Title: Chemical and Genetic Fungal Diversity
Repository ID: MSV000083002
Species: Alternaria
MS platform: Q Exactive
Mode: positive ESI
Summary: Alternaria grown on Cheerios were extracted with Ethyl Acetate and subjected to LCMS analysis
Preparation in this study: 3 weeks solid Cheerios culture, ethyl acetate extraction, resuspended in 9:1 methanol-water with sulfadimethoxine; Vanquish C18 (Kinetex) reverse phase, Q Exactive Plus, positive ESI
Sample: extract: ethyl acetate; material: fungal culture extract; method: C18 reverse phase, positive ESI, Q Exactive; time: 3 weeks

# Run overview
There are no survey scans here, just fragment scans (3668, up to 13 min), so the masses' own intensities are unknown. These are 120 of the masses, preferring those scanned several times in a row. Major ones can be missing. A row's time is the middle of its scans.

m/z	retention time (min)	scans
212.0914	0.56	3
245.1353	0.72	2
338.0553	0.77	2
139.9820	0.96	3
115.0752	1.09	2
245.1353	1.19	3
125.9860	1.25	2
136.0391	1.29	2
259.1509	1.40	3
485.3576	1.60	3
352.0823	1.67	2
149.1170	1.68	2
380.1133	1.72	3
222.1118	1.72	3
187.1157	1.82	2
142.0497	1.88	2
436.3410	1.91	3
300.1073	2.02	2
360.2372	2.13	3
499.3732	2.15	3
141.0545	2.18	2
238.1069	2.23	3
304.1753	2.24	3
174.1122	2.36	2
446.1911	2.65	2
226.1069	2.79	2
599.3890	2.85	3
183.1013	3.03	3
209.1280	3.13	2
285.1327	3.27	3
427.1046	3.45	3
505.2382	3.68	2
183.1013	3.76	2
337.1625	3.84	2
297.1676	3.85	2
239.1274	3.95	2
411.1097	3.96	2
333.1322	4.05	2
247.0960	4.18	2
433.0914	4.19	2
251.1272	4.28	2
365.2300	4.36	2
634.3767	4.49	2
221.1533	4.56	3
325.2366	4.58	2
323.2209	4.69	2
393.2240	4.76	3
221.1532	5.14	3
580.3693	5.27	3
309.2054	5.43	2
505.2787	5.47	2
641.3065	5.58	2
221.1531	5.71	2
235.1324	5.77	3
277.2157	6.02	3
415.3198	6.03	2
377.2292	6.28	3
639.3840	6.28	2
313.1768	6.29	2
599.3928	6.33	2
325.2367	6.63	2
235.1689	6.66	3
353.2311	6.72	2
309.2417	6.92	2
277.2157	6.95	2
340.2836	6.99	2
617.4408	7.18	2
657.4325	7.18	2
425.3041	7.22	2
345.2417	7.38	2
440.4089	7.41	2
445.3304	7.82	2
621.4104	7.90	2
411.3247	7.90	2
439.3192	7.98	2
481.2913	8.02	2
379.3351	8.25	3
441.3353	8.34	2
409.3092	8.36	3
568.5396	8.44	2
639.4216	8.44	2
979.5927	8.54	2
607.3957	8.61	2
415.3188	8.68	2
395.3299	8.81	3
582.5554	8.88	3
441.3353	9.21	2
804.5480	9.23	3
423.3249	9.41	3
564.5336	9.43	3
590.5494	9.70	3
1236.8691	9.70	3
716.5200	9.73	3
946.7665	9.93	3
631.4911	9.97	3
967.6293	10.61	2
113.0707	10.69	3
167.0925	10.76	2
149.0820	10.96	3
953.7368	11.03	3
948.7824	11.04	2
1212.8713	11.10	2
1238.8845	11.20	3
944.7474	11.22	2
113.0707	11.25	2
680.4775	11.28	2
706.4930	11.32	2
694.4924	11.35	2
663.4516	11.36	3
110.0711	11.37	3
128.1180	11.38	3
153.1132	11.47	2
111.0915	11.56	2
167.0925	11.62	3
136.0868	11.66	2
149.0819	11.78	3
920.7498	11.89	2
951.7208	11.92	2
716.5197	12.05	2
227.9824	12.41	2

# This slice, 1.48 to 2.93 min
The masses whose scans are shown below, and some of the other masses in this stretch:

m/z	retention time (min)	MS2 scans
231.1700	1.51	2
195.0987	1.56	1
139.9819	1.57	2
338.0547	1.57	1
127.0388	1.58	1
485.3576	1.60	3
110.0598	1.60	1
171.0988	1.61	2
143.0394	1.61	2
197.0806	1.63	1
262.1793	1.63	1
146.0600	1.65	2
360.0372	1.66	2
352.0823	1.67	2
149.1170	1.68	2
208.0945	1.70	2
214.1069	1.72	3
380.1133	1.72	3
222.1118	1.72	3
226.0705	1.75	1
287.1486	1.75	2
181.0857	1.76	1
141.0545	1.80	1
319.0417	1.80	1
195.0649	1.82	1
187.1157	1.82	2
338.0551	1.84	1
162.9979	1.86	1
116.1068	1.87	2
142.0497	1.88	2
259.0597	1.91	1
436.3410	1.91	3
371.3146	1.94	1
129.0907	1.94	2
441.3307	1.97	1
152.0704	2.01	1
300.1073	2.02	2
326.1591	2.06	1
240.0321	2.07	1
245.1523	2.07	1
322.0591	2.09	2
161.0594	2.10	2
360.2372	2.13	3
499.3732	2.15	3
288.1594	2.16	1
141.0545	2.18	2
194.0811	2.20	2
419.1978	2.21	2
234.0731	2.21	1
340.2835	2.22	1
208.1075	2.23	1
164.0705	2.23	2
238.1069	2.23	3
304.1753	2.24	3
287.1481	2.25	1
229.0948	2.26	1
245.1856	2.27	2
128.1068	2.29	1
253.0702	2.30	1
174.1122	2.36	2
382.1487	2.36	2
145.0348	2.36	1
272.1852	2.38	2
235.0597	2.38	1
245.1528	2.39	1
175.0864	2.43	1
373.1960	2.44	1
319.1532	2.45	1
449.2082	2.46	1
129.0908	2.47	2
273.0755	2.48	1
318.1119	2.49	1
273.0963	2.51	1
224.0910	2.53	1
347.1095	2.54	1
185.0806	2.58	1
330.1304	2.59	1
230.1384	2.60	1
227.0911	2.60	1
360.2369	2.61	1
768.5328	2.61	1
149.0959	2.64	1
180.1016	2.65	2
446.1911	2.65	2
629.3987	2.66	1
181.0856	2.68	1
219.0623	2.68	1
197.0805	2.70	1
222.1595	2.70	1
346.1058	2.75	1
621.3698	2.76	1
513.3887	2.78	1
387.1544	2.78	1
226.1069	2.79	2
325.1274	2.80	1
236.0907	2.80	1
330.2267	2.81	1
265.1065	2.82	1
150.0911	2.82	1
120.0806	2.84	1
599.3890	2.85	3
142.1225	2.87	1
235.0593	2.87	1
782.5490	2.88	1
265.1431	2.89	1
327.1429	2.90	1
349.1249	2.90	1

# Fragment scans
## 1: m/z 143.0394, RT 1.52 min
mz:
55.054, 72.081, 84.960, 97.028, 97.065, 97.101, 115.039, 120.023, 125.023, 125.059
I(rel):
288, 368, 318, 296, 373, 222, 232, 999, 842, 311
By mass alone: 97.065 C6H9O+. No confident formula. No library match.

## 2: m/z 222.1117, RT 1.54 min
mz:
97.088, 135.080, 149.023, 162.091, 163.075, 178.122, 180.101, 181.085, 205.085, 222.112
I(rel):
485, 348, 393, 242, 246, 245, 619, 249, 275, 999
The ion is C12H16NO3+. Confidence 1.00.
Fragment ions: 222.112 C12H16NO3+ (precursor); 205.085 C12H13O3+; 181.085 C10H13O3+; 180.101 C10H14NO2+; 178.122 C11H16NO+; 163.075 C10H11O2+; 162.091 C10H12NO+; 149.023 C8H5O3+; 135.080 C9H11O+

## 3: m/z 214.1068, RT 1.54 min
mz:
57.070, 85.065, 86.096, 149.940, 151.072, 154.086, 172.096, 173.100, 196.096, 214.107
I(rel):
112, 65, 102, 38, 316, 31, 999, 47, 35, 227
The ion is C10H16NO4+. Confidence 1.00.
Fragment ions: 214.107 C10H16NO4+ (precursor); 172.096 C8H14NO3+; 86.096 C5H12N+; 85.065 C5H9O+; 57.070 C4H9+

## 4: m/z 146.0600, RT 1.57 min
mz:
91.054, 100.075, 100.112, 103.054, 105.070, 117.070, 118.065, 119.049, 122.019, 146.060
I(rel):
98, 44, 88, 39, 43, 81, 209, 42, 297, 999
Tentative composition C9H8NO+.

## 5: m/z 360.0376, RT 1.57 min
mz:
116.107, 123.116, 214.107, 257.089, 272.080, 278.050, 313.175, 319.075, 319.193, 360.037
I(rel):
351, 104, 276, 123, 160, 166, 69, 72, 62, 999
By mass alone: 123.116 C9H15+, 116.107 C6H14NO+. No confident formula. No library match.

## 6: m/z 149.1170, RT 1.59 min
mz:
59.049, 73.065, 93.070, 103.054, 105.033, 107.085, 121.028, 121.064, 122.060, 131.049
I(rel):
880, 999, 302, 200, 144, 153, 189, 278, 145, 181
C7H17O3+; most likely C7H16O3 as [M+H]+. No structure assigned. Confidence 0.93. Likely class: Organooxygen compounds.
Fragment ions: 73.065 C4H9O+; 59.049 C3H7O+

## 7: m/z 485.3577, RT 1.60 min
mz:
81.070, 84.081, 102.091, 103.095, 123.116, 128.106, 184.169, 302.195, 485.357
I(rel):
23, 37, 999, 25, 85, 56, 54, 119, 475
Likely CC1(C)CC(OC(=O)CCC(=O)OC2CC(C)(C)N(CCO)C(C)(C)C2)CC(C)(C)N1CCO (C26H48N2O6, [M+H]+). Confidence 0.72. Likely class: Piperidines.
Fragment ions: 485.357 C26H49N2O6+ (precursor); 302.195 C15H28NO5+; 184.169 C11H22NO+; 128.106 C7H14NO+; 123.116 C9H15+; 102.091 C5H12NO+
Candidates for C26H48N2O6 [M+H]+, with the chance of each: CC1(C)CC(OC(=O)CCC(=O)OC2CC(C)(C)N(CCO)C(C)(C)C2)CC(C)(C)N1CCO, p=0.72; CCON1C(C)(C)CC(OC(=O)CCC(=O)OC2CC(C)(C)N(OCC)C(C)(C)C2)CC1(C)C, p=0.04; something else, p=0.24

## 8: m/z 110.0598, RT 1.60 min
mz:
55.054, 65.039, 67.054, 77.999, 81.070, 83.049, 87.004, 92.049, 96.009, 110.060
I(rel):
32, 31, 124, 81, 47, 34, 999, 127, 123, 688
C6H8NO+; most likely C6H7NO as [M+H]+. No structure assigned. Some main peaks are unassigned, so the spectrum may be mixed.

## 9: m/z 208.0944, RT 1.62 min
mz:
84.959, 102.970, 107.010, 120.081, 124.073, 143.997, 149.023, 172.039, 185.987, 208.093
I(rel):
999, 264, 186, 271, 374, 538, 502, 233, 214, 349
Tentative composition C9H15NNaO3+. This ion alone may not settle the call. Some main peaks are unassigned, so the spectrum may be mixed.

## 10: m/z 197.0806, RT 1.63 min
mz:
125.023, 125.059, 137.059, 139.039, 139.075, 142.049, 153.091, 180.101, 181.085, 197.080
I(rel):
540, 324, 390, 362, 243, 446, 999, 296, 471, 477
The ion is C10H13O4+. Confidence 0.99.
Fragment ions: 197.080 C10H13O4+ (precursor); 153.091 C9H13O2+; 139.075 C8H11O2+; 139.039 C7H7O3+; 137.059 C8H9O2+; 125.059 C7H9O2+; 125.023 C6H5O3+

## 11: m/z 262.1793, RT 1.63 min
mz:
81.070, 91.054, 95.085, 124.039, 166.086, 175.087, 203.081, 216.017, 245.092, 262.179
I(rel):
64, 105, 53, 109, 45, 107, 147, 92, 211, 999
The ion is C16H24NO2+. A better scan would help confirm this. Confidence 0.90.
Fragment ions: 262.179 C16H24NO2+ (precursor); 166.086 C9H12NO2+; 124.039 C6H6NO2+; 95.085 C7H11+; 91.054 C7H7+; 81.070 C6H9+

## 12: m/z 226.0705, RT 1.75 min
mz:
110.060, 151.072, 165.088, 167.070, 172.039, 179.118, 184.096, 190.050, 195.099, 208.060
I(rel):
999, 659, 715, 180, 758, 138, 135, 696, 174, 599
C10H12NO5+; most likely C10H11NO5 as [M+H]+. No structure assigned. Confidence 0.99.
Fragment ions: 208.060 C10H10NO4+; 190.050 C10H8NO3+; 172.039 C10H6NO2+; 167.070 C9H11O3+; 110.060 C6H8NO+
Candidates for C10H11NO5 [M+H]+, with the chance of each: O=C(O)CC(O)C(=O)Nc1ccccc1O (in silico), p=0.07; O=C(CC(O)C(=O)O)Nc1ccccc1O (in silico), p=0.03; something else, p=0.90

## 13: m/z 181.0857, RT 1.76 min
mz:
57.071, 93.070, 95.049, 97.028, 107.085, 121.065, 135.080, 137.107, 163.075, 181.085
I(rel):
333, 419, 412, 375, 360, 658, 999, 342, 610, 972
The ion is C10H13O3+. Confidence 1.00.
Fragment ions: 181.085 C10H13O3+ (precursor); 163.075 C10H11O2+; 135.080 C9H11O+; 121.065 C8H9O+; 107.085 C8H11+; 97.028 C5H5O2+; 95.049 C6H7O+; 93.070 C7H9+; 57.071 C4H9+

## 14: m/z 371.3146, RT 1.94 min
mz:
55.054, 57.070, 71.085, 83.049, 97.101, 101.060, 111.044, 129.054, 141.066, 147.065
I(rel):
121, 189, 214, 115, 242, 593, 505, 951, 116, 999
[M+H]+ of C22H42O4. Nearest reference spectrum Di(2-ethylhexyl) adipate, CCCCC(CC)COC(=O)CCCCC(=O)OCC(CC)CCCC; the fit is partial, so an isomer is as likely. (Lipids and lipid-like molecules > Fatty Acyls).
Fragment ions: 147.065 C6H11O4+; 129.054 C6H9O3+; 111.044 C6H7O2+; 101.060 C5H9O2+; 83.049 C5H7O+; 71.085 C5H11+; 57.070 C4H9+; 55.054 C4H7+

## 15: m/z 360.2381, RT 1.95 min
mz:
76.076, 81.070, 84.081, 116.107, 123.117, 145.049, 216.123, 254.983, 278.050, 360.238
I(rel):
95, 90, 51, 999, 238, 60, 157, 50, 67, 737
C18H34NO6+; most likely C18H33NO6 as [M+H]+. No structure assigned. Confidence 0.93.
Fragment ions: 360.238 C18H34NO6+ (precursor); 216.123 C10H18NO4+; 145.049 C6H9O4+; 123.117 C9H15+; 116.107 C6H14NO+; 84.081 C5H10N+; 81.070 C6H9+; 76.076 C3H10NO+

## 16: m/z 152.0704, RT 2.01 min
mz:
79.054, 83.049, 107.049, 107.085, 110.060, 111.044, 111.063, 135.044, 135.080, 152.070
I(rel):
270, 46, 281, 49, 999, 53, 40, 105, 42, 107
The ion is C8H10NO2+. Confidence 1.00.
Fragment ions: 152.070 C8H10NO2+ (precursor); 135.044 C8H7O2+; 111.044 C6H7O2+; 110.060 C6H8NO+; 107.049 C7H7O+; 83.049 C5H7O+; 79.054 C6H7+

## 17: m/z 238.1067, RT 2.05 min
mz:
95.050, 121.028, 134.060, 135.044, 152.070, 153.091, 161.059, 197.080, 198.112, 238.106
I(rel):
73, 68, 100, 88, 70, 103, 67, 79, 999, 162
The ion is C12H16NO4+. Confidence 0.98.
Fragment ions: 238.106 C12H16NO4+ (precursor); 197.080 C10H13O4+; 161.059 C10H9O2+; 153.091 C9H13O2+; 152.070 C8H10NO2+; 135.044 C8H7O2+; 134.060 C8H8NO+; 121.028 C7H5O2+

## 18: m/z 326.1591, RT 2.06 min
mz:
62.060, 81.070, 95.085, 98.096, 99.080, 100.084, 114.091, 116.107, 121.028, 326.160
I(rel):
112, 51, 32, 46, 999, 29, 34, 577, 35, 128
Tentative composition C16H24NO6+. Confidence 0.80.
Fragment ions: 326.160 C16H24NO6+ (precursor); 116.107 C6H14NO+; 99.080 C6H11O+; 98.096 C6H12N+; 81.070 C6H9+; 62.060 C2H8NO+

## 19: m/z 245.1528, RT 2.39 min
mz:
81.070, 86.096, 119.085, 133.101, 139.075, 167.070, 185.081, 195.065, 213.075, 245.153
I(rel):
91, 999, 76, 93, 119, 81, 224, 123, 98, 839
By mass alone: 133.101 C10H13+, 119.085 C9H11+, 86.096 C5H12N+, 81.070 C6H9+. Often a marker: 86.096 (leucine or isoleucine immonium); isomers are possible. No confident formula. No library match.

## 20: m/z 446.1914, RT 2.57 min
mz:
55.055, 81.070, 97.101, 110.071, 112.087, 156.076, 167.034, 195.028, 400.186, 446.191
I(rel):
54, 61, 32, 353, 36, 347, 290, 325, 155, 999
C22H28N3O7+; most likely C22H27N3O7 as [M+H]+. No structure assigned. Confidence 0.96. Likely class: Carboxylic acids and derivatives.
Fragment ions: 446.191 C22H28N3O7+ (precursor); 400.186 C21H26N3O5+; 195.028 C9H7O5+; 167.034 C8H7O4+; 156.076 C6H10N3O2+; 112.087 C5H10N3+; 110.071 C5H8N3+; 97.101 C7H13+; 81.070 C6H9+; 55.055 C4H7+

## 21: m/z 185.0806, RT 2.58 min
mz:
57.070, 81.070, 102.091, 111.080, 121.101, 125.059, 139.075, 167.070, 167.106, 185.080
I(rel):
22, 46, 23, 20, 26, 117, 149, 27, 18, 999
The ion is C9H13O4+. Confidence 0.99.
Fragment ions: 185.080 C9H13O4+ (precursor); 167.070 C9H11O3+; 139.075 C8H11O2+; 125.059 C7H9O2+; 111.080 C7H11O+; 81.070 C6H9+; 57.070 C4H9+

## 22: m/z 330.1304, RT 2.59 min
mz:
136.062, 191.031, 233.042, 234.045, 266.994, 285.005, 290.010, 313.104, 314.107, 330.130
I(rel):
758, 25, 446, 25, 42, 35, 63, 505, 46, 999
Mass differences fit NH3 to 313.104. Tentative formulas, best first: C14H16N7O3+ 0.57. Top candidate: [M+H]+ of C14H15N7O3. Under C14H16N7O3+: fragments: 313.104 C14H13N6O3+, 233.042 C8H5N6O3+, 136.062 C5H6N5+. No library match.

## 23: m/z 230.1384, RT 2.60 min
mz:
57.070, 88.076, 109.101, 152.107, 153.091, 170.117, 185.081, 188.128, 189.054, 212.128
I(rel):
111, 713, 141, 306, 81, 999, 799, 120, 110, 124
The ion is C11H20NO4+. Confidence 1.00.
Fragment ions: 212.128 C11H18NO3+; 188.128 C9H18NO3+; 185.081 C9H13O4+; 170.117 C9H16NO2+; 153.091 C9H13O2+; 152.107 C9H14NO+; 109.101 C8H13+; 57.070 C4H9+

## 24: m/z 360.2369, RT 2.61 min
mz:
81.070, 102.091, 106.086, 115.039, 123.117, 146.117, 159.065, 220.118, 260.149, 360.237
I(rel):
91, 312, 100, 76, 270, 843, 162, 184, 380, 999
C18H34NO6+; most likely C18H33NO6 as [M+H]+. No structure assigned. Confidence 0.99. Likely class: Fatty Acyls.
Fragment ions: 360.237 C18H34NO6+ (precursor); 260.149 C12H22NO5+; 220.118 C9H18NO5+; 159.065 C7H11O4+; 146.117 C7H16NO2+; 123.117 C9H15+; 115.039 C5H7O3+; 106.086 C4H12NO2+; 102.091 C5H12NO+; 81.070 C6H9+
Candidates for C18H33NO6 [M+H]+, with the chance of each: COC(=O)CCC(=O)OCCOCCN1C(C)(C)CC(O)CC1(C)C (in silico), p=0.13; COC(=O)CCC(=O)OC1CC(C)(C)N(OCC(C)(C)O)C(C)(C)C1, p=0.07; something else, p=0.80

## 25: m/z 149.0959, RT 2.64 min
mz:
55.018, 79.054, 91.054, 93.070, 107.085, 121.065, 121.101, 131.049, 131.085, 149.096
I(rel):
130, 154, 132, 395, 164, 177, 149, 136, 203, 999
The ion is C10H13O+. Confidence 1.00.
Fragment ions: 149.096 C10H13O+ (precursor); 131.085 C10H11+; 121.065 C8H9O+; 107.085 C8H11+; 93.070 C7H9+; 91.054 C7H7+; 79.054 C6H7+; 55.018 C3H3O+

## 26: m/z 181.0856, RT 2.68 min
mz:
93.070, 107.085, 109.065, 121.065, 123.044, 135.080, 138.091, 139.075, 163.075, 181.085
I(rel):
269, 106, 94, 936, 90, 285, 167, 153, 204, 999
The ion is C10H13O3+. Confidence 1.00.
Fragment ions: 181.085 C10H13O3+ (precursor); 163.075 C10H11O2+; 139.075 C8H11O2+; 135.080 C9H11O+; 123.044 C7H7O2+; 121.065 C8H9O+; 109.065 C7H9O+; 107.085 C8H11+; 93.070 C7H9+

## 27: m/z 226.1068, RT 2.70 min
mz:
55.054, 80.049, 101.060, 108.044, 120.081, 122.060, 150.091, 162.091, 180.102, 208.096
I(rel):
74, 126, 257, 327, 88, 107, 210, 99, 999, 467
C11H16NO4+; most likely C11H15NO4 as [M+H]+. No structure assigned. Confidence 1.00.
Fragment ions: 208.096 C11H14NO3+; 180.102 C10H14NO2+; 162.091 C10H12NO+; 150.091 C9H12NO+; 122.060 C7H8NO+; 120.081 C8H10N+; 108.044 C6H6NO+; 101.060 C5H9O2+; 80.049 C5H6N+; 55.054 C4H7+
Candidates for C11H15NO4 [M+H]+, with the chance of each: 5-[2-formyl-5-(hydroxymethyl)pyrrol-1-yl]pentanoic acid, O=Cc1ccc(CO)n1CCCCC(=O)O (in silico), p=0.11; something else, p=0.89

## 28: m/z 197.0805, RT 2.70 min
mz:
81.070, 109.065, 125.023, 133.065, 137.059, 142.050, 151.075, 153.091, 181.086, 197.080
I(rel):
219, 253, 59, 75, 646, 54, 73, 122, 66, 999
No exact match. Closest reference: Terrein, CCCC1CC(=O)C(=O)C1=O ([M+H]+ 155.0703), shifted by +42.0106 (+C2H2O). Ion C10H13O4+, neutral C10H12O4. The scaffold is a hypothesis.
Fragment ions: 197.080 C10H13O4+ (precursor); 151.075 C9H11O2+; 137.059 C8H9O2+; 133.065 C9H9O+; 109.065 C7H9O+; 81.070 C6H9+

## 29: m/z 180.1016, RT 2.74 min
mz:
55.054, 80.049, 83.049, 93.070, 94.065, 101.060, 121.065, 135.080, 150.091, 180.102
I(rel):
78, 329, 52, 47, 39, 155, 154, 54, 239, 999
The ion is C10H14NO2+. Confidence 0.99.
Fragment ions: 180.102 C10H14NO2+ (precursor); 150.091 C9H12NO+; 135.080 C9H11O+; 121.065 C8H9O+; 101.060 C5H9O2+; 94.065 C6H8N+; 93.070 C7H9+; 83.049 C5H7O+; 80.049 C5H6N+; 55.054 C4H7+

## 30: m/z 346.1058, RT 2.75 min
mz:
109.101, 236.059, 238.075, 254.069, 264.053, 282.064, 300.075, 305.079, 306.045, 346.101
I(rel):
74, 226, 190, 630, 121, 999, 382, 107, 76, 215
By mass alone: 109.101 C8H13+. No confident formula. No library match.

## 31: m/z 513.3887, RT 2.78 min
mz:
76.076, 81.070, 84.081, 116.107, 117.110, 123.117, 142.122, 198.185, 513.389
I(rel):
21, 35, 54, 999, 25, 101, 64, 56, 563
The ion is C28H53N2O6+. Confidence 0.99.
Fragment ions: 513.389 C28H53N2O6+ (precursor); 198.185 C12H24NO+; 142.122 C8H16NO+; 123.117 C9H15+; 116.107 C6H14NO+; 84.081 C5H10N+

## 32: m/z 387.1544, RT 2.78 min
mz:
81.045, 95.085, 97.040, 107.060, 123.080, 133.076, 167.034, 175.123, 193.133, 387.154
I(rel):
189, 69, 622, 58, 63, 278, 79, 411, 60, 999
Ion C20H23N2O6+; neutral C20H22N2O6, RDBE 11; structure open.
Fragment ions: 387.154 C20H23N2O6+ (precursor); 193.133 C11H17N2O+; 175.123 C11H15N2+; 167.034 C8H7O4+; 133.076 C8H9N2+; 123.080 C8H11O+; 107.060 C6H7N2+; 97.040 C4H5N2O+; 95.085 C7H11+; 81.045 C4H5N2+

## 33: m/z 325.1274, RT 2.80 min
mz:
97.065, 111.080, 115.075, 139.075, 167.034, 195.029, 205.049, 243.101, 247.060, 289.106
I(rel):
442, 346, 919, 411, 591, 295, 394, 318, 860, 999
C16H21O7+; most likely C16H20O7 as [M+H]+. No structure assigned. Confidence 1.00.
Fragment ions: 289.106 C16H17O5+; 247.060 C13H11O5+; 243.101 C15H15O3+; 205.049 C11H9O4+; 195.029 C9H7O5+; 167.034 C8H7O4+; 139.075 C8H11O2+; 115.075 C6H11O2+; 111.080 C7H11O+; 97.065 C6H9O+

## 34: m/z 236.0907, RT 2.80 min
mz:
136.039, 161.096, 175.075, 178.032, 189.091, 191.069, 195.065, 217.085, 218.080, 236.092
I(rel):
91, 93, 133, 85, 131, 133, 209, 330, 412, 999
The ion is C12H14NO4+. Confidence 0.98.
Fragment ions: 236.092 C12H14NO4+ (precursor); 218.080 C12H12NO3+; 195.065 C10H11O4+; 191.069 C11H11O3+; 175.075 C11H11O2+; 161.096 C11H13O+; 136.039 C7H6NO2+

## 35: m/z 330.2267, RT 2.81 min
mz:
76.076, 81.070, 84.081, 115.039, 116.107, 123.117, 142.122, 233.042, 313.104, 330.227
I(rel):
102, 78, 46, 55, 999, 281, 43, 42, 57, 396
C17H32NO5+; most likely C17H31NO5 as [M+H]+. No structure assigned. Confidence 0.97. Likely class: Fatty Acyls.
Fragment ions: 330.227 C17H32NO5+ (precursor); 142.122 C8H16NO+; 123.117 C9H15+; 116.107 C6H14NO+; 115.039 C5H7O3+; 84.081 C5H10N+; 81.070 C6H9+; 76.076 C3H10NO+
Candidates for C17H31NO5 [M+H]+, with the chance of each: COCCN1C(C)(C)CC(OC(=O)CCCC(=O)O)CC1(C)C (in silico), p=0.09; COCCN1C(C)(C)CC(OC(=O)CCC(=O)OC)CC1(C)C (in silico), p=0.06; something else, p=0.85

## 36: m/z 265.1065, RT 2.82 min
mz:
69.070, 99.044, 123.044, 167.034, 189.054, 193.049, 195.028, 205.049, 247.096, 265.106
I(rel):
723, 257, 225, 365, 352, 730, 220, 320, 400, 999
The ion is C14H17O5+. Confidence 1.00.
Fragment ions: 265.106 C14H17O5+ (precursor); 247.096 C14H15O4+; 205.049 C11H9O4+; 195.028 C9H7O5+; 193.049 C10H9O4+; 189.054 C11H9O3+; 167.034 C8H7O4+; 123.044 C7H7O2+; 99.044 C5H7O2+; 69.070 C5H9+

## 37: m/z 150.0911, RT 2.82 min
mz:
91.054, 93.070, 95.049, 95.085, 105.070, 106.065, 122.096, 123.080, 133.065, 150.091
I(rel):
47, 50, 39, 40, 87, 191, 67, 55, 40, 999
The ion is C9H12NO+. Confidence 0.99.
Fragment ions: 150.091 C9H12NO+ (precursor); 133.065 C9H9O+; 123.080 C8H11O+; 122.096 C8H12N+; 106.065 C7H8N+; 105.070 C8H9+; 95.085 C7H11+; 95.049 C6H7O+; 93.070 C7H9+; 91.054 C7H7+

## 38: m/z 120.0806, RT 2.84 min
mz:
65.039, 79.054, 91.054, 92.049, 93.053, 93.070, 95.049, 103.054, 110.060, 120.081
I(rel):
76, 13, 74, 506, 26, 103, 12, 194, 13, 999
The ion is C8H10N+. Confidence 1.00.
Fragment ions: 120.081 C8H10N+ (precursor); 103.054 C8H7+; 93.070 C7H9+; 92.049 C6H6N+; 91.054 C7H7+; 65.039 C5H5+

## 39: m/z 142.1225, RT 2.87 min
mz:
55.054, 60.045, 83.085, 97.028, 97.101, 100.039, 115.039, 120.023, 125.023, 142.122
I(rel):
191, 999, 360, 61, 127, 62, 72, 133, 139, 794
C8H16NO+; most likely C8H15NO as [M+H]+. No structure assigned. Confidence 0.91.
Fragment ions: 142.122 C8H16NO+ (precursor); 97.101 C7H13+; 83.085 C6H11+; 60.045 C2H6NO+; 55.054 C4H7+
Candidates for C8H15NO [M+H]+, with the chance of each: N-Cyclohexylacetamide, CC(=O)NC1CCCCC1, p=0.47; something else, p=0.53

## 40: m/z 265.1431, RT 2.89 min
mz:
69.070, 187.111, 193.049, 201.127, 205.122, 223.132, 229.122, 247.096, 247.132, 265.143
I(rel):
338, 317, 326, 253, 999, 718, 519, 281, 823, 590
The ion is C15H21O4+. Confidence 0.99.
Fragment ions: 265.143 C15H21O4+ (precursor); 247.132 C15H19O3+; 229.122 C15H17O2+; 223.132 C13H19O3+; 205.122 C13H17O2+; 201.127 C14H17O+; 193.049 C10H9O4+; 187.111 C13H15O+; 69.070 C5H9+

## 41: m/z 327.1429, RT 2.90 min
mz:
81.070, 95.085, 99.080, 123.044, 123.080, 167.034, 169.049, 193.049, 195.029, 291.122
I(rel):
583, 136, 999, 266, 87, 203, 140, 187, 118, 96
C16H23O7+; most likely C16H22O7 as [M+H]+. No structure assigned. Confidence 1.00.
Fragment ions: 291.122 C16H19O5+; 195.029 C9H7O5+; 193.049 C10H9O4+; 169.049 C8H9O4+; 167.034 C8H7O4+; 123.080 C8H11O+; 123.044 C7H7O2+; 99.080 C6H11O+; 95.085 C7H11+; 81.070 C6H9+
Candidates for C16H22O7 [M+H]+, with the chance of each: CC(O)CCCC(O)CC(=O)c1c(O)cc(O)cc1CC(=O)O (in silico), p=0.11; something else, p=0.89

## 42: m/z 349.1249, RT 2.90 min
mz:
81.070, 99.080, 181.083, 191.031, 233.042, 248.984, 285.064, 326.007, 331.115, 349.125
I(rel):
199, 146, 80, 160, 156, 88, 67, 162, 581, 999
Comes out with scan 41, and the two masses fit one molecule, C16H22O7, as [M+H]+ there and [M+Na]+ here. That would make the ion C16H22NaO7+.
Fragment ions: 349.125 C16H22NaO7+ (precursor); 331.115 C16H20NaO6+; 233.042 C10H10NaO5+; 191.031 C8H8NaO4+; 181.083 C8H14NaO3+; 99.080 C6H11O+; 81.070 C6H9+

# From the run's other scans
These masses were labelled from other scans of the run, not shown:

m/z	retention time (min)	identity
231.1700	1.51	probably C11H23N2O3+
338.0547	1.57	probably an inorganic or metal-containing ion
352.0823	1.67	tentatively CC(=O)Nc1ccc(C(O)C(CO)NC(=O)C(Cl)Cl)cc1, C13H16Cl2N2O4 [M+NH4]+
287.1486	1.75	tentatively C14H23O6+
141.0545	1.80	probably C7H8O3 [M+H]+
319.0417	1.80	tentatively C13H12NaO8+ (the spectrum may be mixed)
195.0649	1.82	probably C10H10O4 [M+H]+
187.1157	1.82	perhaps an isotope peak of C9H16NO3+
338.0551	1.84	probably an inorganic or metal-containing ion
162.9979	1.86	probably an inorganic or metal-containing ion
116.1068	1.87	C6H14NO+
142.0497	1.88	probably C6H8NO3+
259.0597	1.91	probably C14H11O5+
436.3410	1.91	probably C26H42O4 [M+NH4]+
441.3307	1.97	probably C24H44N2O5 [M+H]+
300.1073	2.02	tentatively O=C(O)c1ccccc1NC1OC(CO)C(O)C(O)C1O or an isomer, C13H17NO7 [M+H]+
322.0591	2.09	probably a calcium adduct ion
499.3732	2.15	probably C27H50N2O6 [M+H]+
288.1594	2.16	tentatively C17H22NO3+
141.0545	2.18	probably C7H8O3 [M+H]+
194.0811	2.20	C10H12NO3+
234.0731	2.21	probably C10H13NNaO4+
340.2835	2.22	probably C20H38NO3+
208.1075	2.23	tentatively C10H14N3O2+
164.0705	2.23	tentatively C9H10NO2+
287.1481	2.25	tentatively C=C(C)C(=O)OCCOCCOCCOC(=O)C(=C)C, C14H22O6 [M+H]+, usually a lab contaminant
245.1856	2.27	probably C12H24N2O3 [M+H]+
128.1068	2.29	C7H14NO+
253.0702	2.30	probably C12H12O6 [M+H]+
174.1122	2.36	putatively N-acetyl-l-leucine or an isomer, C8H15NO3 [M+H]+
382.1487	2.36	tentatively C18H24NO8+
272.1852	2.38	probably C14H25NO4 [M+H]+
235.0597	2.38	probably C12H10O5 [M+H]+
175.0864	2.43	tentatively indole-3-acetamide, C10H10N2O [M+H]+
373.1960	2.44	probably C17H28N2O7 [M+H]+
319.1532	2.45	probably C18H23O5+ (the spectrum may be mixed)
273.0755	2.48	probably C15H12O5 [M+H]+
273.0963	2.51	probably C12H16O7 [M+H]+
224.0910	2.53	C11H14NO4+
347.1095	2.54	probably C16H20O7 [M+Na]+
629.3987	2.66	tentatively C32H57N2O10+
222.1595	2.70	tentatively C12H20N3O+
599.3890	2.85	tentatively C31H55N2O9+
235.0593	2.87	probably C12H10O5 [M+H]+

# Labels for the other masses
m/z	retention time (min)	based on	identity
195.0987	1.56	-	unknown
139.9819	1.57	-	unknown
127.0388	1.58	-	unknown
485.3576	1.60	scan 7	likely CC1(C)CC(OC(=O)CCC(=O)OC2CC(C)(C)N(CCO)C(C)(C)C2)CC(C)(C)N1CCO, C26H48N2O6 [M+H]+, usually a lab contaminant
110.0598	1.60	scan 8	probably C6H7NO [M+H]+ (the spectrum may be mixed)
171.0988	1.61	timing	probably [M+Na]+ of the molecule that gives 149.1170 (C7H16O3)
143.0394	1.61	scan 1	unknown
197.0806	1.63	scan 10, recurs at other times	C10H13O4+ (perhaps background, or a peak's tail)
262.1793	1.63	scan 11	probably C16H24NO2+
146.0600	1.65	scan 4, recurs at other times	tentatively C9H8NO+ (perhaps background, or a peak's tail)
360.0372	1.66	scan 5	unknown
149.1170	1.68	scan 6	probably C7H16O3 [M+H]+
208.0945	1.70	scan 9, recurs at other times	tentatively C9H15NNaO3+ (the spectrum may be mixed) (perhaps background, or a peak's tail)
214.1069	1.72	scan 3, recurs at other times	C10H16NO4+ (perhaps background, or a peak's tail)
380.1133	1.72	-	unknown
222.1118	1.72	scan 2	C12H16NO3+
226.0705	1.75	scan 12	probably C10H11NO5 [M+H]+
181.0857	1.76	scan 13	C10H13O3+
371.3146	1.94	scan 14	tentatively Di(2-ethylhexyl) adipate or an isomer, C22H42O4 [M+H]+, usually a lab contaminant
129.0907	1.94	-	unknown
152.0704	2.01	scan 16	C8H10NO2+
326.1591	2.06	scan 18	tentatively C16H24NO6+
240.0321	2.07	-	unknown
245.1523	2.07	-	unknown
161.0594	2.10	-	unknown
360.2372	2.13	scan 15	probably C18H33NO6 [M+H]+
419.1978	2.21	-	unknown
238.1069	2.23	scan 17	C12H16NO4+
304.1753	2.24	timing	probably [M+NH4]+ of the molecule that gives 287.1481 (tentatively C=C(C)C(=O)OCCOCCOCCOC(=O)C(=C)C), usually a lab contaminant
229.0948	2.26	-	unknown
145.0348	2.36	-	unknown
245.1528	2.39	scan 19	unknown
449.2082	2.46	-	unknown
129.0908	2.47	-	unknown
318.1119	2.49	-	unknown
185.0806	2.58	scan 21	C9H13O4+
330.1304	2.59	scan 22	unknown
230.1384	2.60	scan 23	C11H20NO4+
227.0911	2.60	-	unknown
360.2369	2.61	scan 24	probably C18H33NO6 [M+H]+
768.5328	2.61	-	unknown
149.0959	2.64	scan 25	C10H13O+
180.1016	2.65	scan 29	C10H14NO2+
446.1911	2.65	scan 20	probably C22H27N3O7 [M+H]+
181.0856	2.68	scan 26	C10H13O3+
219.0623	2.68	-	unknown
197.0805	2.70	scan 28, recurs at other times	probably C10H12O4 [M+H]+ (perhaps background, or a peak's tail)
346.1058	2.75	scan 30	unknown
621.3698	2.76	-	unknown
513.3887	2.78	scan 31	C28H53N2O6+
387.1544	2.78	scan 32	C20H23N2O6+
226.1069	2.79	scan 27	probably C11H15NO4 [M+H]+
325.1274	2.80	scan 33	probably C16H20O7 [M+H]+
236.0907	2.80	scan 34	C12H14NO4+
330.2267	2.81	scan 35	probably C17H31NO5 [M+H]+
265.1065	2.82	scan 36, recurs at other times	C14H17O5+ (perhaps background, or a peak's tail)
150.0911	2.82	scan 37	C9H12NO+
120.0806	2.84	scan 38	C8H10N+
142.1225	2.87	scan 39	probably C8H15NO [M+H]+
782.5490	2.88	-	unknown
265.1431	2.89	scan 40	C15H21O4+
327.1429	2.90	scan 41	probably C16H22O7 [M+H]+
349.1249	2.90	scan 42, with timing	probably [M+Na]+ of the molecule that gives 327.1429 (C16H22O7)

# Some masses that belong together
- At 1.68 min, 2 masses probably come from one molecule, C7H16O3: 149.1170 [M+H]+ and 171.0988 [M+Na]+.
- At 2.25 min, 2 masses probably come from one molecule, tentatively C=C(C)C(=O)OCCOCCOCCOC(=O)C(=C)C (C14H22O6), usually a lab contaminant: 287.1481 [M+H]+ and 304.1753 [M+NH4]+.
- At 2.90 min, 2 masses probably come from one molecule, C16H22O7: 327.1429 [M+H]+ and 349.1249 [M+Na]+.